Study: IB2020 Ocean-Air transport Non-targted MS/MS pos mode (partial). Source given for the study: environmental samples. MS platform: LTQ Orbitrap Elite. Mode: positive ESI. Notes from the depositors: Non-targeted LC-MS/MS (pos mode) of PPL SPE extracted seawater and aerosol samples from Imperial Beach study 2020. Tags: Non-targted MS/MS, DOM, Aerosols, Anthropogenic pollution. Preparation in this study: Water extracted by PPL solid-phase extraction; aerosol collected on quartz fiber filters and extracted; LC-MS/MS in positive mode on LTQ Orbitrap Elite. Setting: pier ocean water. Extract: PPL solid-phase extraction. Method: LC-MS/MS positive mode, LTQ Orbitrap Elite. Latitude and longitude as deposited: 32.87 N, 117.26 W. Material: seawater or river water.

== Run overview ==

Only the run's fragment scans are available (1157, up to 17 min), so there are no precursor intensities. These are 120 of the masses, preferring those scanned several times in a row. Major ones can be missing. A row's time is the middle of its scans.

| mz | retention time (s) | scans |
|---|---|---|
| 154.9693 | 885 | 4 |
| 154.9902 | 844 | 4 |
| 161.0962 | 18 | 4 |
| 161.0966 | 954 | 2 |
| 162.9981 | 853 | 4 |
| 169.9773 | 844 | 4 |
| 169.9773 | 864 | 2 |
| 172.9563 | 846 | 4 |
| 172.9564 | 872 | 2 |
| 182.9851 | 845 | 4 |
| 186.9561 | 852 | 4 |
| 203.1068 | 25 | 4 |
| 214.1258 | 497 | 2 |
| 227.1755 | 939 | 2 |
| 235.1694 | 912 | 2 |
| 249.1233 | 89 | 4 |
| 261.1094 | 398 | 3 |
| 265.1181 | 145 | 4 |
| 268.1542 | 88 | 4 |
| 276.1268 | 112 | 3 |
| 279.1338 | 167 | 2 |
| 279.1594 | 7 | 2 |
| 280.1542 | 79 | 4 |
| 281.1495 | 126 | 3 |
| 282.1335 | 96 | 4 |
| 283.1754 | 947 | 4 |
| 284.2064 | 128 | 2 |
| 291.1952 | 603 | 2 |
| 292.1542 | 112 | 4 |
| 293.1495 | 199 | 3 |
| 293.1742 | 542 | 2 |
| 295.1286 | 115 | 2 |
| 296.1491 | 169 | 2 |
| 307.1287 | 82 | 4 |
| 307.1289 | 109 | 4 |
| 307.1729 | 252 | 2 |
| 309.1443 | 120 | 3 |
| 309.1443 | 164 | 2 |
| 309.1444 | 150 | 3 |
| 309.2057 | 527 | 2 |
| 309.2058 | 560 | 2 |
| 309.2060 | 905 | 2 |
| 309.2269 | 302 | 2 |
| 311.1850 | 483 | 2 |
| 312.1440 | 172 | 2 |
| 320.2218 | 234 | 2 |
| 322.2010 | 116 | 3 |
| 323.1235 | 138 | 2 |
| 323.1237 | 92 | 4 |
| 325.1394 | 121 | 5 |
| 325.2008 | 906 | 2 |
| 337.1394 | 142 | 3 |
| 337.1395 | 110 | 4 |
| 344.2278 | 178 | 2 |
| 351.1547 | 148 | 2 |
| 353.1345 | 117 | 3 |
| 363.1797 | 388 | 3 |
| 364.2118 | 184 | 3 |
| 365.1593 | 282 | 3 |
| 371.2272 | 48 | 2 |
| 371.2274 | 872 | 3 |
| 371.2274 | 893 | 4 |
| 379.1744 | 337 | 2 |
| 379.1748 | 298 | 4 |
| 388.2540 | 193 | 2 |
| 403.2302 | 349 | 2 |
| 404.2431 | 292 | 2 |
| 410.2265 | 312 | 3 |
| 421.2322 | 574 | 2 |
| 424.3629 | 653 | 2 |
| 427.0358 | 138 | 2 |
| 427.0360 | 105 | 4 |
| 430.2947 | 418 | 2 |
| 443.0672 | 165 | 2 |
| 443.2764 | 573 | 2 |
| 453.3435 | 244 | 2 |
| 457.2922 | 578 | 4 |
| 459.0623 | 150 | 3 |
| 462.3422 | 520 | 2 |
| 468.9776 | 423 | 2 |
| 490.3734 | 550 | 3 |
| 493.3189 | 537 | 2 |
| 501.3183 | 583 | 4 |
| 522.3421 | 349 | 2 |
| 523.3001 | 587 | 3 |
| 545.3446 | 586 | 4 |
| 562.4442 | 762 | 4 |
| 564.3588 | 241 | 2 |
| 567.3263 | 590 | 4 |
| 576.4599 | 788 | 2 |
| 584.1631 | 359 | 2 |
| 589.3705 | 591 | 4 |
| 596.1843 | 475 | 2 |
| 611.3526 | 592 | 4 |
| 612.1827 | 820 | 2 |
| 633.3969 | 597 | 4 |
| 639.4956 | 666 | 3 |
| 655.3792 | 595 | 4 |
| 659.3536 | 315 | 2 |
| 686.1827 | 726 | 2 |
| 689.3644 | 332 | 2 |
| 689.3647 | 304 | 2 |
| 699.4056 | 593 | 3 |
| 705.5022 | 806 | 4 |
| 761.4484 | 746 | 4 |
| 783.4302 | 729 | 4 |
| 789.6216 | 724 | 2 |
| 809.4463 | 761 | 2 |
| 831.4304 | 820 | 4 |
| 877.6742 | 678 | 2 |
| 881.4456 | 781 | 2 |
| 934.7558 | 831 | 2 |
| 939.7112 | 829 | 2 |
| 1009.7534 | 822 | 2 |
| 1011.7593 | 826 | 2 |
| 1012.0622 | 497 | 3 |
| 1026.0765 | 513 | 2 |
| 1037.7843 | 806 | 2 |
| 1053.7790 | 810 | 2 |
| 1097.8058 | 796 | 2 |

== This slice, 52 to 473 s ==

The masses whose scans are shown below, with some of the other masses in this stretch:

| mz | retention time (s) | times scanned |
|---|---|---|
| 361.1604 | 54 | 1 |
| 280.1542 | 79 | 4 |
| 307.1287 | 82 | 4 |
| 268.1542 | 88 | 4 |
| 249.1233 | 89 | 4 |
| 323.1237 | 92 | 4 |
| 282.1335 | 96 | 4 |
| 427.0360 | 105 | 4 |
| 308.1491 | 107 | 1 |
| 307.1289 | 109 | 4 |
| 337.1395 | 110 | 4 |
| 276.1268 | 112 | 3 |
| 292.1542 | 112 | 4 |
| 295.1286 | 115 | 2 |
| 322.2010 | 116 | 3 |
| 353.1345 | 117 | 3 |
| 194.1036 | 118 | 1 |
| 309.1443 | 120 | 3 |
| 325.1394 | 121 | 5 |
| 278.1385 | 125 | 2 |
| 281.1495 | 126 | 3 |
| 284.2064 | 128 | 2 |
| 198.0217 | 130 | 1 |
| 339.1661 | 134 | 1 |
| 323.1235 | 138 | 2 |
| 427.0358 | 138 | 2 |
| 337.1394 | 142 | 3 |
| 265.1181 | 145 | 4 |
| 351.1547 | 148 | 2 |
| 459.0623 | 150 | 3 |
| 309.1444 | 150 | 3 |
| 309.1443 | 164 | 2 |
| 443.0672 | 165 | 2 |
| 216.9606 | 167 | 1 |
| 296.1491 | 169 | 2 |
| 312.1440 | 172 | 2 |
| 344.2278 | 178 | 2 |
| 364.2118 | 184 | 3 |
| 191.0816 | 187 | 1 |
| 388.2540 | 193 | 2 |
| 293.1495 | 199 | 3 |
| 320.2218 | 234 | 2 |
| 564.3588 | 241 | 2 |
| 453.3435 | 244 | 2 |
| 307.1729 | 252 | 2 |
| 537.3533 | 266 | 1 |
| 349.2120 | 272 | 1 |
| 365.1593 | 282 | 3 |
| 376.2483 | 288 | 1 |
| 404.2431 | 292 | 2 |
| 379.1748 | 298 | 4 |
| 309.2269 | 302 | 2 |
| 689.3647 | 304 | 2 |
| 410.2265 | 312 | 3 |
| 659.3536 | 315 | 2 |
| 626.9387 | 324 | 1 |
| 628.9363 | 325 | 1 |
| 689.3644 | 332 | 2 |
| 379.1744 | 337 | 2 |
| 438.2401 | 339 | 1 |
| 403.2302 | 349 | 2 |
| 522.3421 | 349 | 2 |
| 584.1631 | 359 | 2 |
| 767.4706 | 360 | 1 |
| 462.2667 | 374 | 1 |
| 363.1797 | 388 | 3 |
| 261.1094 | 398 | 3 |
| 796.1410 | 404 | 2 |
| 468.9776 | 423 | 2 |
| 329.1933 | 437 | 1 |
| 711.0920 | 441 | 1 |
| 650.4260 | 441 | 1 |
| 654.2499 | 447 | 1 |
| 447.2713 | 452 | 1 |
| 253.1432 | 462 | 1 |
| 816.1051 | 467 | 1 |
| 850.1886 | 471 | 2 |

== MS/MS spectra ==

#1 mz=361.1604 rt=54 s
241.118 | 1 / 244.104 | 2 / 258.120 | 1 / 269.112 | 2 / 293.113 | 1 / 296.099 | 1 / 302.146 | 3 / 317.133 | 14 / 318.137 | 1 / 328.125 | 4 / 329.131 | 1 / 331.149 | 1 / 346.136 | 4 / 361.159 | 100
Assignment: Ion C15H25N2O8+, likely [M+H]+ of C15H24N2O8; structure open. Estimated probability 0.93. Class: Carboxylic acids and derivatives.
Peaks: 241.118 C11H17N2O4+ loss of C4H8O4; 244.104 C10H16N2O5+•; 269.112 C12H17N2O5+ loss of C3H8O3; 293.113 C14H17N2O5+; 302.146 C13H22N2O6+•; 317.133 C13H21N2O7+ loss of C2H4O; 328.125 C14H20N2O7+•; 331.149 C14H23N2O7+ loss of CH2O; 346.136 C14H22N2O8+•; 361.159 C15H25N2O8+ precursor
Candidates for C15H24N2O8 [M+H]+, with the chance of each: COC1=C(NC(C(=O)O)C(C)O)CC(O)(CO)CC1=NC=C(O)CO (in silico) 0.14; COC1=C(NCC(C)=O)CC(O)(CO)C(O)C1=NC(C(=O)O)C(C)O 0.12; not listed 0.74

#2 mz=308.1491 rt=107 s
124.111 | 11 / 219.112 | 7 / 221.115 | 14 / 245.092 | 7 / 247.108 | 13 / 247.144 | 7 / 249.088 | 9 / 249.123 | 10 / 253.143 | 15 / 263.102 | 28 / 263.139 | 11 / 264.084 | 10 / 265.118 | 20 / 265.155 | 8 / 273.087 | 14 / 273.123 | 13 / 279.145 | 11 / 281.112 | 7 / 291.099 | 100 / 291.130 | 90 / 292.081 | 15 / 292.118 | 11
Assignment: Likely metal adduct ion. Estimated probability 0.72.

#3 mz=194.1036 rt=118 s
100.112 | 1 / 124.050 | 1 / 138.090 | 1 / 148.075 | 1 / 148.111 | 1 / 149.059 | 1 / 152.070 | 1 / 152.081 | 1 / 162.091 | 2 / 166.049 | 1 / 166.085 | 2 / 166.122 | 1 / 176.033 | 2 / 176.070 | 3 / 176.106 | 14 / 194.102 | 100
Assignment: Ion formula probably C8H12N5O+.

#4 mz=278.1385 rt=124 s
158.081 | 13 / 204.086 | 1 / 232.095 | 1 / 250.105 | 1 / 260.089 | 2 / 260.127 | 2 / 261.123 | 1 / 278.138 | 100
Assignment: Ion C15H20NO4+, likely [M+H]+ of C15H19NO4; structure open. Estimated probability 0.70.
Peaks: 158.081 C7H12NO3+ loss of C8H8O; 232.095 C13H14NO3+ loss of C2H6O; 250.105 C13H16NO4+ loss of C2H4; 260.127 C15H18NO3+ loss of H2O; 278.138 C15H20NO4+ precursor

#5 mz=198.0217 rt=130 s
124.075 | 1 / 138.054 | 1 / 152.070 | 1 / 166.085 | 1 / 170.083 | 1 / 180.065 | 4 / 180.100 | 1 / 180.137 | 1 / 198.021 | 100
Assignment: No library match. Formula: undetermined.

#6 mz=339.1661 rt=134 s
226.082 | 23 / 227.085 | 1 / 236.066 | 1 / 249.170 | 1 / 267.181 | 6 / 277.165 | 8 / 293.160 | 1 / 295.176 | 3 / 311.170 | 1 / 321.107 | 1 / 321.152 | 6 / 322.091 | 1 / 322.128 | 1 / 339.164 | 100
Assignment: Formula C15H22N4O5 ([M+H]+), rings plus double bonds: 7. No structure assigned.
Peaks: 226.082 C9H12N3O4+ loss of C6H11NO; 236.066 C10H10N3O4+ loss of C5H13NO; 267.181 C13H23N4O2+ loss of C2O3; 277.165 C14H21N4O2+ loss of CH2O3; 295.176 C14H23N4O3+ loss of CO2; 339.164 C15H23N4O5+ precursor

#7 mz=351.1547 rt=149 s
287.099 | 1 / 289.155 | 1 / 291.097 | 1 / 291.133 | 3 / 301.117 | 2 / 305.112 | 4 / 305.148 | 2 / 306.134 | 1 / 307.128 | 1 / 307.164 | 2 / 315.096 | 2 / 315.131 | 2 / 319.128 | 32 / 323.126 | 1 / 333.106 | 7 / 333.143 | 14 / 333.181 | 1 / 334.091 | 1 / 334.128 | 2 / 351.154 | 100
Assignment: Ion formula probably C17H23N2O6+. Estimated probability 0.75.
Peaks: 291.097 C14H15N2O5+ loss of C3H8O; 291.133 C15H19N2O4+ loss of C2H4O2; 301.117 C16H17N2O4+; 305.112 C15H17N2O5+ loss of C2H6O; 305.148 C16H21N2O4+ loss of CH2O2; 307.128 C15H19N2O5+ loss of C2H4O; 307.164 C16H23N2O4+ loss of CO2; 319.128 C16H19N2O5+ loss of CH4O; 333.143 C17H21N2O5+ loss of H2O; 334.128 C17H20NO6+ loss of NH3; 351.154 C17H23N2O6+ precursor

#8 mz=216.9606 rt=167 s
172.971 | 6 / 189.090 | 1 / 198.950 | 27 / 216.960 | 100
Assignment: Ion C6H6BrN2O2+, likely [M+H]+ of C6H5BrN2O2; structure open. Estimated probability 0.89.
Peaks: 172.971 C5H6BrN2+ loss of CO2; 198.950 C6H4BrN2O+ loss of H2O; 216.960 C6H6BrN2O2+ precursor
Candidates for C6H5BrN2O2 [M+H]+, with the chance of each: O=C(O)C=Cc1[nH]cnc1Br (in silico) 0.16; 3-(4-bromo-1H-pyrazol-5-yl)prop-2-enoic acid, O=C(O)C=Cc1[nH]ncc1Br 0.10; not listed 0.74

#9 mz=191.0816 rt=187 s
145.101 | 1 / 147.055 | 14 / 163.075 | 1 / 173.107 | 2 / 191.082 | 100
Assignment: Composition C10H11N2O2+; not identified further. Estimated probability 0.99.
Peaks: 147.055 C8H7N2O+ loss of C2H4O; 191.082 C10H11N2O2+ precursor
Candidates for C10H10N2O2 [M+H]+, with the chance of each: 3-(2-Hydroxyethyl)quinazolin-4(3H)-one, O=c1c2ccccc2ncn1CCO 0.22; not listed 0.78

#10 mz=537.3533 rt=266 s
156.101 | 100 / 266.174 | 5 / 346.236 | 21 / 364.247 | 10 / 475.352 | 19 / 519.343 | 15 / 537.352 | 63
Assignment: Ion formula probably C29H49N2O7+. Estimated probability 0.85.
Peaks: 156.101 C8H14NO2+; 266.174 C15H24NO3+; 346.236 C21H32NO3+ loss of C8H17NO4; 364.247 C21H34NO4+ loss of C8H15NO3; 475.352 C28H47N2O4+ loss of CH2O3; 537.352 C29H49N2O7+ precursor

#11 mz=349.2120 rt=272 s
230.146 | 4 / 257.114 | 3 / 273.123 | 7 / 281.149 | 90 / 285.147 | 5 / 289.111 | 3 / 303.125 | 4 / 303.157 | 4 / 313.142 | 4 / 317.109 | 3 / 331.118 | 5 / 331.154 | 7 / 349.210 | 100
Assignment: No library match. Tentative formulas, best first: C19H29N2O4+, score 0.22. Neutral losses: C5H8 to 281.149.

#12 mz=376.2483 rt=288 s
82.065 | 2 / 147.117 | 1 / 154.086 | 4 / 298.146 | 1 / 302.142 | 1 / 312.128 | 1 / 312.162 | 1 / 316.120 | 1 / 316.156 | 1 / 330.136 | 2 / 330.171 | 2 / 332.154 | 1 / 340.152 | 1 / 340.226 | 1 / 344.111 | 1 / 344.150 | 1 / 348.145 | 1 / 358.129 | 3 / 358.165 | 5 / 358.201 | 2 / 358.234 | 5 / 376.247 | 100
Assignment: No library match. Formula: undetermined. Neutral losses: 2 H2O to 340.226. Small ions: 154.086 C8H12NO2+, 147.117 C11H15+, 82.065 C5H8N+.

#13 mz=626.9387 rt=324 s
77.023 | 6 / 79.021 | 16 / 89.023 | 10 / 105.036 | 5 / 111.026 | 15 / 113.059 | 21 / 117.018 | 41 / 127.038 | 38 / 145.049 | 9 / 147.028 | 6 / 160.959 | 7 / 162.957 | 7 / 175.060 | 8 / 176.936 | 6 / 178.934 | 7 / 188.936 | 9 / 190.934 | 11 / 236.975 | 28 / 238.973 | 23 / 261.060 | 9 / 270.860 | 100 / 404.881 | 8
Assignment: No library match. Formula: undetermined. Small ions: 147.028 C5H7O5+, 145.049 C6H9O4+, 127.038 C6H7O3+, 117.018 C4H5O4+, 113.059 C6H9O2+, 89.023 C3H5O3+, 77.023 C2H5O3+.

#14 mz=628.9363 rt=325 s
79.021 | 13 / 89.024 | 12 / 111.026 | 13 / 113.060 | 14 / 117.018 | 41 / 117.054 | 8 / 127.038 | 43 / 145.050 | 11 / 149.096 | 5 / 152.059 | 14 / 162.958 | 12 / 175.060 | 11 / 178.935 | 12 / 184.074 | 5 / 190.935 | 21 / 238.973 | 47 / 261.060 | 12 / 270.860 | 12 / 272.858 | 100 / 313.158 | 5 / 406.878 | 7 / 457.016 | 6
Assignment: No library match. Formula: undetermined. Small ions: 149.096 C10H13O+, 127.038 C6H7O3+, 117.054 C5H9O3+, 117.018 C4H5O4+, 113.060 C6H9O2+.

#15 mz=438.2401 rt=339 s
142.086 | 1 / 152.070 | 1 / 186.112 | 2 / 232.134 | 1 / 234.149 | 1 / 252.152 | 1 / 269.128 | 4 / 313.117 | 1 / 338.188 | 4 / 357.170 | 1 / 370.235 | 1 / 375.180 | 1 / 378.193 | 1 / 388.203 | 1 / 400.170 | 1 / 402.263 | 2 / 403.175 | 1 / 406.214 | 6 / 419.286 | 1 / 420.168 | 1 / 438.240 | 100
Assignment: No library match. Formula: undetermined. Neutral losses: HCl to 402.263. Small ions: 152.070 C8H10NO2+, 142.086 C7H12NO2+.

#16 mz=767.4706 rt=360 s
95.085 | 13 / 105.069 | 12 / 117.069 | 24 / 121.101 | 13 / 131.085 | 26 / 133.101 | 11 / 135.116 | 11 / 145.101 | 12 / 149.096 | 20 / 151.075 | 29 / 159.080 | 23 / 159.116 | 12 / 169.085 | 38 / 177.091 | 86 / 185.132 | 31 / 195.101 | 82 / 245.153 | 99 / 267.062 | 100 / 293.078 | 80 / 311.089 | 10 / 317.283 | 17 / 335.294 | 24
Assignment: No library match. Formula: undetermined. Small ions: 169.085 C9H13O3+, 159.116 C12H15+, 151.075 C9H11O2+, 149.096 C10H13O+, 145.101 C11H13+, 135.116 C10H15+, 133.101 C10H13+, 131.085 C10H11+, 121.101 C9H13+, 117.069 C9H9+, 105.069 C8H9+, 95.085 C7H11+.

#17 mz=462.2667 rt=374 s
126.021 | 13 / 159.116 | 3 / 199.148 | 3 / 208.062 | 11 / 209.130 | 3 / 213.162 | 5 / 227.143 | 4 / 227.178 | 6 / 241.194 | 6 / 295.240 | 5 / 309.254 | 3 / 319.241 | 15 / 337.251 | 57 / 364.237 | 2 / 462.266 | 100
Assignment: Ion formula probably C26H40NO4S+. Estimated probability 0.64.
Peaks: 126.021 C2H8NO3S+; 159.116 C12H15+; 199.148 C15H19+; 208.062 C7H14NO4S+; 213.162 C16H21+; 227.178 C17H23+; 241.194 C18H25+; 295.240 C22H31+ loss of C4H9NO4S; 319.241 C24H31+; 337.251 C24H33O+ loss of C2H7NO3S; 462.266 C26H40NO4S+ precursor

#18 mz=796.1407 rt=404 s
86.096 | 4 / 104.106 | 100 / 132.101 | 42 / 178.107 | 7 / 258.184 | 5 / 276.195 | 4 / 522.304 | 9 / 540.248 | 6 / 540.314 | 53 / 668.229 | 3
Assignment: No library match. Formula: undetermined. Small ions: 132.101 C6H14NO2+, 104.106 C5H14NO+.

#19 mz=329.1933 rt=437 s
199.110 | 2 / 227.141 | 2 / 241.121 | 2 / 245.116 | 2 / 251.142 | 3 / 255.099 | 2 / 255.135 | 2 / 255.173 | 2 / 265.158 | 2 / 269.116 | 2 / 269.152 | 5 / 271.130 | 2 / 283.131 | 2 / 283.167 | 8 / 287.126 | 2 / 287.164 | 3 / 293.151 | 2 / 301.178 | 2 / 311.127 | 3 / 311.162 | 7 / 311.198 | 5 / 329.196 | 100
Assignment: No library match. Formula: undetermined.

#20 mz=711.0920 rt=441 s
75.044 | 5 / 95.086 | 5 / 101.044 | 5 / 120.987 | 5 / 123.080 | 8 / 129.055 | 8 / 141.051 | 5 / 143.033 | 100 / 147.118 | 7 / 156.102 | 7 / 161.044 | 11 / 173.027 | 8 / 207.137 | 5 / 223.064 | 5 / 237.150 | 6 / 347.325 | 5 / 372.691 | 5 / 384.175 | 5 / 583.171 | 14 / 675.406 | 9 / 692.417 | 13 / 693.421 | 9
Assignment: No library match. Formula: undetermined. Small ions: 161.044 C6H9O5+, 156.102 C8H14NO2+, 143.033 C6H7O4+, 129.055 C6H9O3+, 123.080 C8H11O+.

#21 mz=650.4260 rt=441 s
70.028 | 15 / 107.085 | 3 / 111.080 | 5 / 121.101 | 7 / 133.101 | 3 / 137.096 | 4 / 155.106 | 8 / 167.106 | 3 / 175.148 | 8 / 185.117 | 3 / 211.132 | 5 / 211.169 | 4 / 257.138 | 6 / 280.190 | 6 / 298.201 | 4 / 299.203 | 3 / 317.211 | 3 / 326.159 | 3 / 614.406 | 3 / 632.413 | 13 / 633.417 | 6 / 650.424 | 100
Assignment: Ion formula probably C36H60NO9+. Estimated probability 0.61.
Peaks: 70.028 C3H4NO+; 107.085 C8H11+; 111.080 C7H11O+; 121.101 C9H13+; 133.101 C10H13+; 137.096 C9H13O+; 155.106 C9H15O2+; 167.106 C10H15O2+; 175.148 C13H19+; 185.117 C10H17O3+; 211.132 C12H19O3+; 211.169 C13H23O2+; 257.138 C13H21O5+; 280.190 C16H26NO3+; 298.201 C16H28NO4+; 326.159 C16H24NO6+; 632.413 C36H58NO8+ loss of H2O; 650.424 C36H60NO9+ precursor

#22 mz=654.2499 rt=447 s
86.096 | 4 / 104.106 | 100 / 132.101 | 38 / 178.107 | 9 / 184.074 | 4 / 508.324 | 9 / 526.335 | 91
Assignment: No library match. Formula: undetermined. Small ions: 132.101 C6H14NO2+, 104.106 C5H14NO+.

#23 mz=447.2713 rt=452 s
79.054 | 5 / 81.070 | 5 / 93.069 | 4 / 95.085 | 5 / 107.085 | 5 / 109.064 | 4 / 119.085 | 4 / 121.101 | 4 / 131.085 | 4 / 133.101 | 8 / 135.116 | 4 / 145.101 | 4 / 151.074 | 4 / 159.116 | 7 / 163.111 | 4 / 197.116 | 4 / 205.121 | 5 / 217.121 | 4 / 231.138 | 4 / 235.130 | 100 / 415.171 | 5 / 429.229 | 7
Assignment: Composition C24H40NaO6+; not identified further. Estimated probability 0.93.
Peaks: 79.054 C6H7+; 81.070 C6H9+; 95.085 C7H11+; 107.085 C8H11+; 109.064 C7H9O+; 133.101 C10H13+; 159.116 C12H15+; 205.121 C13H17O2+; 235.130 C12H20NaO3+

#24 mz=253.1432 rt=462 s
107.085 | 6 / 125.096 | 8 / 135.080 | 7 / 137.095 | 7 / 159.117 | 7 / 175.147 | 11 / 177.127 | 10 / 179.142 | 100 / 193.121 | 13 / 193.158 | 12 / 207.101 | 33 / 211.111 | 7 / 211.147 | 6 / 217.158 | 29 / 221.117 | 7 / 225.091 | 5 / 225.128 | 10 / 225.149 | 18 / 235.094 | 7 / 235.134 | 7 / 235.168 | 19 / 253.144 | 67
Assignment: Composition C14H21O4+; not identified further. Estimated probability 0.99.
Peaks: 107.085 C8H11+ loss of C6H10O4; 125.096 C8H13O+ loss of C6H8O3; 135.080 C9H11O+ loss of C5H10O3; 137.095 C9H13O+ loss of C5H8O3; 159.117 C12H15+ loss of C2H6O4; 175.147 C13H19+ loss of CH2O4; 177.127 C12H17O+ loss of C2H4O3; 179.142 C12H19O+ loss of C2H2O3; 193.121 C12H17O2+ loss of C2H4O2; 207.101 C12H15O3+ loss of C2H6O; 221.117 C13H17O3+ loss of CH4O; 253.144 C14H21O4+ precursor

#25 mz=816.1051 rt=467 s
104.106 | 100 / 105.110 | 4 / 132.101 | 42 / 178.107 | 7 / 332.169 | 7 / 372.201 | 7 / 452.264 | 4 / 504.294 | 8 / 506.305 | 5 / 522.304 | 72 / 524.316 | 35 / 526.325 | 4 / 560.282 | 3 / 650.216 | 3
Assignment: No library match. Formula: undetermined. Small ions: 132.101 C6H14NO2+, 104.106 C5H14NO+.

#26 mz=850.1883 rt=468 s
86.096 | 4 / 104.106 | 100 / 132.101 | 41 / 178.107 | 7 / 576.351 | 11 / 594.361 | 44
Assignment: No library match. Formula: undetermined. Small ions: 132.101 C6H14NO2+, 104.106 C5H14NO+.

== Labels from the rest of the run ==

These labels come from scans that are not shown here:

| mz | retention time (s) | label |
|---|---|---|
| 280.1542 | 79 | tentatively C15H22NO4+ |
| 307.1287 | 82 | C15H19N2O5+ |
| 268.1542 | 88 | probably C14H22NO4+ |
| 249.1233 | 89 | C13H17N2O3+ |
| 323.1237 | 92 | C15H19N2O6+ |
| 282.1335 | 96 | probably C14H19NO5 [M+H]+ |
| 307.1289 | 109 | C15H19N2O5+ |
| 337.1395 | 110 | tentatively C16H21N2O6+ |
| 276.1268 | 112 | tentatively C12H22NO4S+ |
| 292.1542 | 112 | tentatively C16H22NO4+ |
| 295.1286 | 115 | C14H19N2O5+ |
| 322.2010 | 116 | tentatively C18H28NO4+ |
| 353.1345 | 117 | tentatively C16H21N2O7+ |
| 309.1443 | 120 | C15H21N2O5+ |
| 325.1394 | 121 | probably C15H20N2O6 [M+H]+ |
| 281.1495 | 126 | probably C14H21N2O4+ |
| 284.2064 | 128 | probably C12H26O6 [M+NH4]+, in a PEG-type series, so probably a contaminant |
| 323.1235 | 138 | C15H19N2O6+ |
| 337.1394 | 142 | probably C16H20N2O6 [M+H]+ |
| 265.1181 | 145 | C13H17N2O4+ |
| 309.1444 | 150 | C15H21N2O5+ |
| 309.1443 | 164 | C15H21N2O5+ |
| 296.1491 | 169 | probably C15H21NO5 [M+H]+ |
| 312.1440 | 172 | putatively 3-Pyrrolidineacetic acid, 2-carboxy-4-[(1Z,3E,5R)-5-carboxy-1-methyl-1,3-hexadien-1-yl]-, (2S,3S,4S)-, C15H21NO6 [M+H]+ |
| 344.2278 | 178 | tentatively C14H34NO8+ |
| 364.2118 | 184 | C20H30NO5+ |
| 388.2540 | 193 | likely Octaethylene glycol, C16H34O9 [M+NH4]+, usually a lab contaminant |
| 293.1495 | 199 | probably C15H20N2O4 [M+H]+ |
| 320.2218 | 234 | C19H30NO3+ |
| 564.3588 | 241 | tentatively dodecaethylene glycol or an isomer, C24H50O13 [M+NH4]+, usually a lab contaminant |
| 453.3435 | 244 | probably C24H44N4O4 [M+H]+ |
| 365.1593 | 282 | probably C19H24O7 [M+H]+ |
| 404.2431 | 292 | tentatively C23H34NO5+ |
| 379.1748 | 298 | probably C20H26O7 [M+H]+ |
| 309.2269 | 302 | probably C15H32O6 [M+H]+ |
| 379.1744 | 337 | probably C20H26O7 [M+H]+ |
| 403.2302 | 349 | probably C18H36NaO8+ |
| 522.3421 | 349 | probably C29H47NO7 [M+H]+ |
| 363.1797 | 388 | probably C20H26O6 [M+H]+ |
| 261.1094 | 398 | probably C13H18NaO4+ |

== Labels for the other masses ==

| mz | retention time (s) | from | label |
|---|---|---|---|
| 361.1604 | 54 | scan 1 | probably C15H24N2O8 [M+H]+ |
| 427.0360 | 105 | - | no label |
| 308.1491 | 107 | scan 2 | probably a metal adduct ion |
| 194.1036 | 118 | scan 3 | tentatively C8H12N5O+ |
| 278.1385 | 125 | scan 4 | probably C15H19NO4 [M+H]+ |
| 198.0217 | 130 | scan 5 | no label |
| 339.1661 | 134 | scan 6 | probably C15H22N4O5 [M+H]+ |
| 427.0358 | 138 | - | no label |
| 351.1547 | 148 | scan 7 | tentatively C17H23N2O6+ |
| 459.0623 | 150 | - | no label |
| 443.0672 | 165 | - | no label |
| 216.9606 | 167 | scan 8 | probably C6H5BrN2O2 [M+H]+ |
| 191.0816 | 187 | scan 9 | C10H11N2O2+ |
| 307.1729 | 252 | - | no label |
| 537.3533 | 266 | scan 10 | tentatively C29H49N2O7+ |
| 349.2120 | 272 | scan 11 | no label |
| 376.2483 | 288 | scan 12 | no label |
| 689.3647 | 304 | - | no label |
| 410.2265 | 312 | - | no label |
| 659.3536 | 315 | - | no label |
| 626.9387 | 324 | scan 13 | no label |
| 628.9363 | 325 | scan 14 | no label |
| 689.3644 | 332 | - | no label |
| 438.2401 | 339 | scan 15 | no label |
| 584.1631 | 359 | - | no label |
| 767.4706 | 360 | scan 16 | no label |
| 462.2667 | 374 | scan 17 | tentatively C26H40NO4S+ |
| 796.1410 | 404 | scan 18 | no label |
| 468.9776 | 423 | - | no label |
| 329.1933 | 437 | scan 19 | no label |
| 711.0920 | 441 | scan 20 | no label |
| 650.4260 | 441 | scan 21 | tentatively C36H60NO9+ |
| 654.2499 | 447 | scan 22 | no label |
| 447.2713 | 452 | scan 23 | C24H40NaO6+ |
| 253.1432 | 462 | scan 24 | C14H21O4+ |
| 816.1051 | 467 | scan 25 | no label |
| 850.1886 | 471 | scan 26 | no label |